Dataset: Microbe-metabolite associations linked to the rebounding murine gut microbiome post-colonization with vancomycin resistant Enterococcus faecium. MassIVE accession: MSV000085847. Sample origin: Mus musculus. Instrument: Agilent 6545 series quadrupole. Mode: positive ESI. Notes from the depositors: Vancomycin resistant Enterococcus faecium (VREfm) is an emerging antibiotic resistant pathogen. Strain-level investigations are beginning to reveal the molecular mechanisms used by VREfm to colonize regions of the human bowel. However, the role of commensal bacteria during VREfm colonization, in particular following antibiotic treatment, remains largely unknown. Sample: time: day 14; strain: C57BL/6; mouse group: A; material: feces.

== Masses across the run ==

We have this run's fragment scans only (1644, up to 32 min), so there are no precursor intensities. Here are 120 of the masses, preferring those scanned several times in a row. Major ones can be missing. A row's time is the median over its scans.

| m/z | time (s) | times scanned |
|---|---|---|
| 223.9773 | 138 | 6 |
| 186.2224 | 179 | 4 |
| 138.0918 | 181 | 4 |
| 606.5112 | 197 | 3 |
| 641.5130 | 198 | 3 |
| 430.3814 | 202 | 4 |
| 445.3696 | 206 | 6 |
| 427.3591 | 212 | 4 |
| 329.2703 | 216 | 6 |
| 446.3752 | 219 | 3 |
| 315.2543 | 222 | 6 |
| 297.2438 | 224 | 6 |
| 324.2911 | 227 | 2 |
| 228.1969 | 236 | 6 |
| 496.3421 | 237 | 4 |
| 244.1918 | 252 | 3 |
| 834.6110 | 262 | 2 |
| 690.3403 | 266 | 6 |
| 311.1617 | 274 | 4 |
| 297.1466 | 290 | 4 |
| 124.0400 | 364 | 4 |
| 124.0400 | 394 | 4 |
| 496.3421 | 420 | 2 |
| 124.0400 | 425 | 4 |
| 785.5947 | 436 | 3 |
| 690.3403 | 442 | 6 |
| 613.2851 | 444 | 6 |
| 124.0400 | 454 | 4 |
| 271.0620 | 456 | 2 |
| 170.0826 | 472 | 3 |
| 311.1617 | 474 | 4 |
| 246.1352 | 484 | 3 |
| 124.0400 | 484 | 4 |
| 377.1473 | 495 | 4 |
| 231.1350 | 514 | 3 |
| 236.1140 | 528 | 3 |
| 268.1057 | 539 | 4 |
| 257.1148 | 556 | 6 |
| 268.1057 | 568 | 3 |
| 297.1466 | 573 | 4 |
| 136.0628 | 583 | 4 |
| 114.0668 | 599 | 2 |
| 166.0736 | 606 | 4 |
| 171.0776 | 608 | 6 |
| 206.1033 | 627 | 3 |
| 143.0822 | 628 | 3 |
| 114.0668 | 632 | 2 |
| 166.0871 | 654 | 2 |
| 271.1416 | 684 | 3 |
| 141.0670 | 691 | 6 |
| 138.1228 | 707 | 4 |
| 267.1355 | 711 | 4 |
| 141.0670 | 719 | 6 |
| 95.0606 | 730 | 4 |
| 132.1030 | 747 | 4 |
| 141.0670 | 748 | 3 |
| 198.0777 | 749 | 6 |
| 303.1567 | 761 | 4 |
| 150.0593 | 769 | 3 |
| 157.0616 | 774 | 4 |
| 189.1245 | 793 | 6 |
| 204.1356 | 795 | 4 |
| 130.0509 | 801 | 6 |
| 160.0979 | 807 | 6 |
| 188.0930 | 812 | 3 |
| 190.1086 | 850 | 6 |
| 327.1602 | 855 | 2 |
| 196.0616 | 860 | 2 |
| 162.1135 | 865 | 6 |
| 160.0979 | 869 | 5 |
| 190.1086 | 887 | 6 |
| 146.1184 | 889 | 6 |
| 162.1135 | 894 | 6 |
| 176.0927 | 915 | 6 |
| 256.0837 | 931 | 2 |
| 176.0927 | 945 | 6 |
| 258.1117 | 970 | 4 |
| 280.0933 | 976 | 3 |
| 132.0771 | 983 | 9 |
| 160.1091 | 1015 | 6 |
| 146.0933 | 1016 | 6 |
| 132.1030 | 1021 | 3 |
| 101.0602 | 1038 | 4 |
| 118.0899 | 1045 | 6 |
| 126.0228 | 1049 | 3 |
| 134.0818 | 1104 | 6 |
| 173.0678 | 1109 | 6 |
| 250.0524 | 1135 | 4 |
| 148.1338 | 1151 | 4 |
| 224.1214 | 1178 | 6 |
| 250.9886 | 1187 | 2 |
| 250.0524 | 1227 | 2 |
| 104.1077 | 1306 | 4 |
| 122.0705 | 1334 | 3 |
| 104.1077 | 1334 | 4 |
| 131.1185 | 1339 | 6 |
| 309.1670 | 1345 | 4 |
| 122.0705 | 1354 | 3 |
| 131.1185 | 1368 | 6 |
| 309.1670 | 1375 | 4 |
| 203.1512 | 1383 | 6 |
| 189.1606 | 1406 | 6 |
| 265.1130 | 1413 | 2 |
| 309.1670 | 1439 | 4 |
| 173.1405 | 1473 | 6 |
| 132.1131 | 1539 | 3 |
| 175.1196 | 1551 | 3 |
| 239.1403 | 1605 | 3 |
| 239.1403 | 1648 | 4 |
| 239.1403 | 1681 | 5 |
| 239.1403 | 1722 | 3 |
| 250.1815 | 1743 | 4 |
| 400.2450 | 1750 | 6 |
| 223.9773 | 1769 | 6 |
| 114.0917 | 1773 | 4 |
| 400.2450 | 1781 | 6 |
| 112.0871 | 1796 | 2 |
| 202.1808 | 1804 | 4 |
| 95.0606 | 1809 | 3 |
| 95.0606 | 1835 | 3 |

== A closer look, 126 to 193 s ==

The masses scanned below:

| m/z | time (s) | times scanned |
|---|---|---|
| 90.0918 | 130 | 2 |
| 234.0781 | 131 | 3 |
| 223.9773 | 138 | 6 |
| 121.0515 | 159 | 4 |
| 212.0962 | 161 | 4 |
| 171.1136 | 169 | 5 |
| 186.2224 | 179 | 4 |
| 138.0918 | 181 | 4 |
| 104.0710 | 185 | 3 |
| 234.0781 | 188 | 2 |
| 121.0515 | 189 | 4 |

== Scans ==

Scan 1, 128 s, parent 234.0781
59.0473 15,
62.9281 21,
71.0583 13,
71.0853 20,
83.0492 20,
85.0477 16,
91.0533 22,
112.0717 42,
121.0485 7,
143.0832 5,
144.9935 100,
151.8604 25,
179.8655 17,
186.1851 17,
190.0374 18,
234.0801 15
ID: Composition C7H17NNaO4S+; not identified further. A better scan would help confirm this.

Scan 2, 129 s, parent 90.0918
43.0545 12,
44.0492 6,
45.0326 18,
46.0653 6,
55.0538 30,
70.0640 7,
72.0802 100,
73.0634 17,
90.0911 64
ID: Likely formula C4H11NO ([M+H]+, ion C4H12NO+). Class: Organonitrogen compounds.
Annotated peaks:
90.0911 precursor
72.0802 C4H10N+ loss of H2O
55.0538 C4H7+ loss of H2O + NH3
46.0653 C2H8N+ loss of C2H4O
45.0326 C2H5O+ loss of C2H7N
44.0492 C2H6N+ loss of C2H6O
43.0545 C3H7+ loss of CH5NO
Structure candidates for C4H11NO [M+H]+, most likely first:
0.40 Dimethylethanolamine, CN(C)CCO
0.09 4-Amino-1-butanol, NCCCCO
0.04 3-aminobutan-2-ol, CC(N)C(C)O
0.47 none of these

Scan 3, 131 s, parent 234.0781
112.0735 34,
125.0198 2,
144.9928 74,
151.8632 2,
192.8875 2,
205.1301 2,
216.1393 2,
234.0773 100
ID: Likely formula C7H17NO4S ([M+Na]+, ion C7H17NNaO4S+).
Annotated peaks:
234.0773 precursor
144.9928 C3H6NaO3S+ loss of C4H11NO
112.0735 C4H11NNaO+
Structure candidates for C7H17NO4S [M+Na]+, most likely first:
0.33 C[N+](C)(CCO)CCCS(=O)(=O)[O-]
0.67 none of these

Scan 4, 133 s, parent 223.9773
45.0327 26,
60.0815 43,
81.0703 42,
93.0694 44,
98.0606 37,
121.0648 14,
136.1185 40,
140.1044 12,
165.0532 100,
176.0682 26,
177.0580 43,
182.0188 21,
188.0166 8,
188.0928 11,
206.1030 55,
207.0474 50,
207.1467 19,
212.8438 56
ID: Unassigned.

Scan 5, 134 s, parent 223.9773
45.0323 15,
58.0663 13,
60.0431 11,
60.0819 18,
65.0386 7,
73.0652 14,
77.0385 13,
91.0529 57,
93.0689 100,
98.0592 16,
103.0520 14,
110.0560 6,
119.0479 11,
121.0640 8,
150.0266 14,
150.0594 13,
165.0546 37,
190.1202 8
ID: Unassigned.

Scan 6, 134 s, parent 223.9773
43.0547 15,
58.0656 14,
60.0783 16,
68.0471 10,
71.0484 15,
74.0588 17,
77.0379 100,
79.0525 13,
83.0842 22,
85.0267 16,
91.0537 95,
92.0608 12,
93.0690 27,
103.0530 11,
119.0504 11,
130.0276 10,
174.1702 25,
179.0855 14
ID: No annotation.

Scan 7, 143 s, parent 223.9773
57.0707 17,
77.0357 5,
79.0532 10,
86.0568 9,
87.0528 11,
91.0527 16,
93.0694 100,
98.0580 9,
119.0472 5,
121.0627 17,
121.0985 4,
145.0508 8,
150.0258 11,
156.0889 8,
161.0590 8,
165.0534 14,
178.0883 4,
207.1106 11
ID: No annotation.

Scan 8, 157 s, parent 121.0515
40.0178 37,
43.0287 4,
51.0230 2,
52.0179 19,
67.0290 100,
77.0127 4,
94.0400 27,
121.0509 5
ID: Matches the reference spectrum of Purine. Formula C5H4N4, ion [M+H]+, structure c1ncc2nc[nH]c2n1.
Annotated peaks:
121.0509 precursor
94.0400 C4H4N3+ loss of HCN
67.0290 C3H3N2+ loss of C2H2N2
52.0179 C3H2N+ loss of C2H3N3
40.0178 C2H2N+ loss of C3H3N3

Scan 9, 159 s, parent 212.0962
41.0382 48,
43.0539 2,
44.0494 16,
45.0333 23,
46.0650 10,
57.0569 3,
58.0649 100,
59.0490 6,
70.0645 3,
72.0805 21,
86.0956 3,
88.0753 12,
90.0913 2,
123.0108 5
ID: Likely C[N+](C)(CCO)CCCS(=O)(=O)[O-] (C7H18NO4S, [M]+). Class: Organic sulfonic acids and derivatives.
Annotated peaks:
123.0108 C3H7O3S+ loss of C4H11NO
88.0753 C4H10NO+
72.0805 C4H10N+
59.0490 C3H7O+
58.0649 C3H8N+ dimethyliminium
46.0650 C2H8N+
45.0333 C2H5O+
44.0494 C2H6N+
41.0382 C3H5+
Structure candidates for C7H17NO4S [M]+, most likely first:
0.81 C[N+](C)(CCO)CCCS(=O)(=O)[O-]
0.19 none of these

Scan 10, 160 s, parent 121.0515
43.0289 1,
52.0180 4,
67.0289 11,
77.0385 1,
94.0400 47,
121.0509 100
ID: Likely Purine, c1ncc2nc[nH]c2n1 (C5H4N4, [M+H]+).
Annotated peaks:
121.0509 precursor
94.0400 C4H4N3+ loss of HCN
67.0289 C3H3N2+ loss of C2H2N2
52.0180 C3H2N+ loss of C2H3N3
Structure candidates for C5H4N4 [M+H]+, most likely first:
0.86 Purine, c1ncc2nc[nH]c2n1
0.14 none of these

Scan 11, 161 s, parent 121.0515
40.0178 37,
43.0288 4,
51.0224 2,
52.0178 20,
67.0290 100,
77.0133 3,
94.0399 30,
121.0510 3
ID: Purine, C5H4N4, [M+H]+, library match (level 2). SMILES c1ncnc2[nH]cnc12 A positional isomer or stereoisomer could give the same spectrum. Compound class: Imidazopyrimidines.
Annotated peaks:
121.0510 precursor
94.0399 C4H4N3+ loss of HCN
67.0290 C3H3N2+ loss of C2H2N2
52.0178 C3H2N+ loss of C2H3N3
40.0178 C2H2N+ loss of C3H3N3

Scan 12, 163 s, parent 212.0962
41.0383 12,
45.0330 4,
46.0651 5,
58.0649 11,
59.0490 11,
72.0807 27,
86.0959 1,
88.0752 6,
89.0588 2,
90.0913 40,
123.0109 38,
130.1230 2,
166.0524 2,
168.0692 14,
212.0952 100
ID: Composition C7H18NO4S+; not identified further. Class: Organic sulfonic acids and derivatives.
Annotated peaks:
212.0952 precursor
168.0692 C5H14NO3S+ loss of C2H4O
166.0524 C5H12NO3S+ loss of C2H6O
130.1230 C7H16NO+ loss of H2O3S
123.0109 C3H7O3S+ loss of C4H11NO
90.0913 C4H12NO+
89.0588 C4H9O2+
88.0752 C4H10NO+
72.0807 C4H10N+
59.0490 C3H7O+
58.0649 C3H8N+
46.0651 C2H8N+
45.0330 C2H5O+
41.0383 C3H5+

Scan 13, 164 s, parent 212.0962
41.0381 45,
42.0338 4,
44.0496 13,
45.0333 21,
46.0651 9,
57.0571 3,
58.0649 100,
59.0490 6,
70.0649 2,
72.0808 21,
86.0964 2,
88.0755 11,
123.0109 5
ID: Likely C[N+](C)(CCO)CCCS(=O)(=O)[O-] (C7H18NO4S, [M]+). Class: Organic sulfonic acids and derivatives.
Annotated peaks:
123.0109 C3H7O3S+ loss of C4H11NO
88.0755 C4H10NO+
72.0808 C4H10N+
59.0490 C3H7O+
58.0649 C3H8N+ dimethyliminium
46.0651 C2H8N+
45.0333 C2H5O+
44.0496 C2H6N+
42.0338 C2H4N+
41.0381 C3H5+
Structure candidates for C7H17NO4S [M]+, most likely first:
0.81 C[N+](C)(CCO)CCCS(=O)(=O)[O-]
0.19 none of these

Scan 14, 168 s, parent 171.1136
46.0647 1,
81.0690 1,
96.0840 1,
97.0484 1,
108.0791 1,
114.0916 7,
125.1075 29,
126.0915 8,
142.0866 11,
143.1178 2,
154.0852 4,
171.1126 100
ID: Composition C8H15N2O2+; not identified further. Class: Carboxylic acids and derivatives.
Annotated peaks:
171.1126 precursor
154.0852 C8H12NO2+ loss of NH3
143.1178 C7H15N2O+ loss of CO
142.0866 C7H12NO2+ loss of CH3N
126.0915 C7H12NO+ loss of CH3NO
125.1075 C7H13N2+ loss of CH2O2
114.0916 C6H12NO+ loss of C2H3NO
81.0690 C6H9+ loss of C2H6N2O2

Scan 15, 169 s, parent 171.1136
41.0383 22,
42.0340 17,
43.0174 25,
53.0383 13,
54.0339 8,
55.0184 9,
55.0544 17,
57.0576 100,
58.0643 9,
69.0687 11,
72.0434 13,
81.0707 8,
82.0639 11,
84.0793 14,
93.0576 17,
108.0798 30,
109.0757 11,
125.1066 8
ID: Likely formula C8H14N2O2 ([M+H]+, ion C8H15N2O2+).
Annotated peaks:
125.1066 C7H13N2+ loss of CH2O2
109.0757 C6H9N2+ loss of C2H6O2
108.0798 C7H10N+ loss of CH5NO2
93.0576 C6H7N+•
81.0707 C6H9+ loss of C2H6N2O2
72.0434 C3H6NO+ loss of C5H9NO
58.0643 C3H8N+
55.0544 C4H7+
55.0184 C3H3O+
54.0339 C3H4N+
53.0383 C4H5+
43.0174 C2H3O+
42.0340 C2H4N+
41.0383 C3H5+

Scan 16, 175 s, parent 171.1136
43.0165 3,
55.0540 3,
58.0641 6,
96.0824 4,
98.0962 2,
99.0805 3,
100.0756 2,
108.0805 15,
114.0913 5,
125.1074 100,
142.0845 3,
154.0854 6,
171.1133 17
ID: Likely formula C8H14N2O2 ([M+H]+, ion C8H15N2O2+). Class: Carboxylic acids and derivatives.
Annotated peaks:
171.1133 precursor
154.0854 C8H12NO2+ loss of NH3
125.1074 C7H13N2+ loss of CH2O2
114.0913 C6H12NO+ loss of C2H3NO
108.0805 C7H10N+ loss of CH5NO2
58.0641 C3H8N+

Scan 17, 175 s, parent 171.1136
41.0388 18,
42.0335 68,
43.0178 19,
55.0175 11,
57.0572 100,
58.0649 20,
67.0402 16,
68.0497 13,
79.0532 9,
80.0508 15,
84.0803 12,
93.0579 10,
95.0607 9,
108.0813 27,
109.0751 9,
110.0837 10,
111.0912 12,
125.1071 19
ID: Likely formula C8H14N2O2 ([M+H]+, ion C8H15N2O2+).
Annotated peaks:
125.1071 C7H13N2+ loss of CH2O2
111.0912 C6H11N2+ loss of C2H4O2
109.0751 C6H9N2+ loss of C2H6O2
108.0813 C7H10N+ loss of CH5NO2
95.0607 C5H7N2+ loss of C3H8O2
93.0579 C6H7N+•
84.0803 C5H10N+ loss of C3H5NO2
79.0532 C6H7+ loss of C2H8N2O2
68.0497 C4H6N+
58.0649 C3H8N+
55.0175 C3H3O+
43.0178 C2H3O+
42.0335 C2H4N+
41.0388 C3H5+

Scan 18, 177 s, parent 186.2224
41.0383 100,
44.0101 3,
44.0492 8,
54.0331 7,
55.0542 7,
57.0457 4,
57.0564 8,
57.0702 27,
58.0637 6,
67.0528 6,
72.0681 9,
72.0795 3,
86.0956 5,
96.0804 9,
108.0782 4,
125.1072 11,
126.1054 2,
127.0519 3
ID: Composition C12H28N+; not identified further. Class: Organonitrogen compounds.
Annotated peaks:
86.0956 C5H12N+
57.0702 C4H9+
55.0542 C4H7+
44.0492 C2H6N+
41.0383 C3H5+

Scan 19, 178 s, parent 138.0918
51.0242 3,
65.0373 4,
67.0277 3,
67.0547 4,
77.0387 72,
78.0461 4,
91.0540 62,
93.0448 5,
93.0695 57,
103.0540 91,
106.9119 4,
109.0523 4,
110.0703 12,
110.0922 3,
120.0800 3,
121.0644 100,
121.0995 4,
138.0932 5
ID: Neutral formula C8H11NO ([M+H]+); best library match Tyramine, SMILES c1cc(CCN)ccc1O. (Benzenoids > Benzene and substituted derivatives).
Annotated peaks:
121.0644 C8H9O+ loss of NH3
103.0540 C8H7+ loss of H2O + NH3
93.0695 C7H9+ loss of CH3NO
91.0540 C7H7+ benzyl/tropylium
77.0387 C6H5+ phenyl

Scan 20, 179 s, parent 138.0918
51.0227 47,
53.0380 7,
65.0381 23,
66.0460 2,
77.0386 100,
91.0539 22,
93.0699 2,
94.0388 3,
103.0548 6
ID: Composition C8H12NO+; not identified further. Class: Benzene and substituted derivatives.
Annotated peaks:
103.0548 C8H7+ loss of H2O + NH3
91.0539 C7H7+ loss of CH5NO
77.0386 C6H5+ loss of C2H7NO
65.0381 C5H5+ loss of C3H7NO
53.0380 C4H5+ loss of C4H7NO
51.0227 C4H3+ loss of C4H9NO

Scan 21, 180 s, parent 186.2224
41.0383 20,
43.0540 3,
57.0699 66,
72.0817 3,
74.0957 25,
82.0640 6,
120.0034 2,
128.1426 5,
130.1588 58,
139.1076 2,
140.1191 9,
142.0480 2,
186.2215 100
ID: Composition C12H28N+; not identified further. Class: Organonitrogen compounds.
Annotated peaks:
186.2215 precursor
130.1588 C8H20N+ loss of C4H8
128.1426 C8H18N+ loss of C4H10
74.0957 C4H12N+
57.0699 C4H9+
41.0383 C3H5+

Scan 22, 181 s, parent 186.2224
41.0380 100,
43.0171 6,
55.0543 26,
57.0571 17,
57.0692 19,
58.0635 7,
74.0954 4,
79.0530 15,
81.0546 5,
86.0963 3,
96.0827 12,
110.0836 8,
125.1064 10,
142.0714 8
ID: Composition C12H28N+; not identified further. Class: Organonitrogen compounds. A better scan would help confirm this.
Annotated peaks:
74.0954 C4H12N+
57.0692 C4H9+
55.0543 C4H7+
41.0380 C3H5+

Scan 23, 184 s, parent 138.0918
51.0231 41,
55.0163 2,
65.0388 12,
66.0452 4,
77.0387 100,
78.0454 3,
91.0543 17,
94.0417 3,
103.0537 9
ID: Composition C8H12NO+; not identified further. Class: Benzene and substituted derivatives.
Annotated peaks:
103.0537 C8H7+ loss of H2O + NH3
91.0543 C7H7+ loss of CH5NO
77.0387 C6H5+ loss of C2H7NO
65.0388 C5H5+ loss of C3H7NO
51.0231 C4H3+ loss of C4H9NO

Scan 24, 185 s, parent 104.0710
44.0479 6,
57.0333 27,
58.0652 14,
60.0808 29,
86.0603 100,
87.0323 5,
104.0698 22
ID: [M+H]+ of C4H9NO2; a weak lead is 3-aminoisobutanoic acid, CC(CN)C(=O)O or something close to it.
Annotated peaks:
104.0698 precursor
86.0603 C4H8NO+ loss of H2O
60.0808 C3H10N+ loss of CO2
58.0652 C3H8N+ loss of CH2O2
57.0333 C3H5O+ loss of CH5NO
Structure candidates for C4H9NO2 [M+H]+, most likely first:
0.39 3-aminoisobutanoic acid, CC(CN)C(=O)O
0.61 none of these

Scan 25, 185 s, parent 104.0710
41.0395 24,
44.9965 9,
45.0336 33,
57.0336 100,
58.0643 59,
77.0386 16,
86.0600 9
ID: Likely 3-aminoisobutanoic acid, CC(CN)C(=O)O or a close isomer (C4H9NO2, [M+H]+).
Annotated peaks:
86.0600 C4H8NO+ loss of H2O
58.0643 C3H8N+ loss of CH2O2
57.0336 C3H5O+ loss of CH5NO
45.0336 C2H5O+ loss of C2H5NO
44.9965 CHO2+ loss of C3H9N
41.0395 C3H5+ loss of CH5NO2
Structure candidates for C4H9NO2 [M+H]+, most likely first:
0.45 3-aminoisobutanoic acid, CC(CN)C(=O)O
0.55 none of these

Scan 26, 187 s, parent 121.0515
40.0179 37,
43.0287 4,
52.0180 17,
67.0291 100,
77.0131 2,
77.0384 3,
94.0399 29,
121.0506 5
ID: Neutral formula C5H4N4 ([M+H]+); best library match Purine, SMILES c1ncc2nc[nH]c2n1. Isomers are not excluded. (Imidazopyrimidines).
Annotated peaks:
121.0506 precursor
94.0399 C4H4N3+ loss of HCN
67.0291 C3H3N2+ loss of C2H2N2
52.0180 C3H2N+ loss of C2H3N3
40.0179 C2H2N+ loss of C3H3N3

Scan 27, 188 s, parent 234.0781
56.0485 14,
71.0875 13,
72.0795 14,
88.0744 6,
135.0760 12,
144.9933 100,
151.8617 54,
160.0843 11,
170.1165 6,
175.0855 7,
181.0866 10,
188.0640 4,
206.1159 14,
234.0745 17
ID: Composition C7H17NNaO4S+; not identified further. A better scan would help confirm this.

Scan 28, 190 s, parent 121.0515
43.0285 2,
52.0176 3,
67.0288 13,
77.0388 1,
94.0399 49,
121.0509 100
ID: Likely Purine, c1ncc2nc[nH]c2n1 (C5H4N4, [M+H]+).
Annotated peaks:
121.0509 precursor
94.0399 C4H4N3+ loss of HCN
67.0288 C3H3N2+ loss of C2H2N2
52.0176 C3H2N+ loss of C2H3N3
Structure candidates for C5H4N4 [M+H]+, most likely first:
0.86 Purine, c1ncc2nc[nH]c2n1
0.14 none of these

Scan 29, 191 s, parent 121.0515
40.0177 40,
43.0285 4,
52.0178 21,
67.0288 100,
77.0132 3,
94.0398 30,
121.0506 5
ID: [M+H]+, C5H4N4, c1ncc2nc[nH]c2n1, Purine [level 2].
Annotated peaks:
121.0506 precursor
94.0398 C4H4N3+ loss of HCN
67.0288 C3H3N2+ loss of C2H2N2
52.0178 C3H2N+ loss of C2H3N3
40.0177 C2H2N+ loss of C3H3N3

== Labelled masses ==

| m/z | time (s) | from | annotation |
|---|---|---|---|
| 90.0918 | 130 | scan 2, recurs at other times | probably C4H11NO [M+H]+ (perhaps background, or a peak's tail) |
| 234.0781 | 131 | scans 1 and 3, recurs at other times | probably C7H17NO4S [M+Na]+ (perhaps background, or a peak's tail) |
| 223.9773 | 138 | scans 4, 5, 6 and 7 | unknown |
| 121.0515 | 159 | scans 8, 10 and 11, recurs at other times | putatively Purine, C5H4N4 [M+H]+ (perhaps background, or a peak's tail) |
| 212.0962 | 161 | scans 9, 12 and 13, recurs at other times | likely C[N+](C)(CCO)CCCS(=O)(=O)[O-], C7H18NO4S [M]+, usually a lab contaminant (perhaps background, or a peak's tail) |
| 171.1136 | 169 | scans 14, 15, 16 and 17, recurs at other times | probably C8H14N2O2 [M+H]+ (perhaps background, or a peak's tail) |
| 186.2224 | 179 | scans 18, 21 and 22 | C12H28N+ |
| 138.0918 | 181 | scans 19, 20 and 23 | putatively Tyramine, C8H11NO [M+H]+ |
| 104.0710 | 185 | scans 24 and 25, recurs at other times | likely 3-aminoisobutanoic acid or an isomer, C4H9NO2 [M+H]+ (perhaps background, or a peak's tail) |
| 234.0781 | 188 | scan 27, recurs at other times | probably C7H17NNaO4S+ (perhaps background, or a peak's tail) |
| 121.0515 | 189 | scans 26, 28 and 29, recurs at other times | putatively Purine, C5H4N4 [M+H]+ (perhaps background, or a peak's tail) |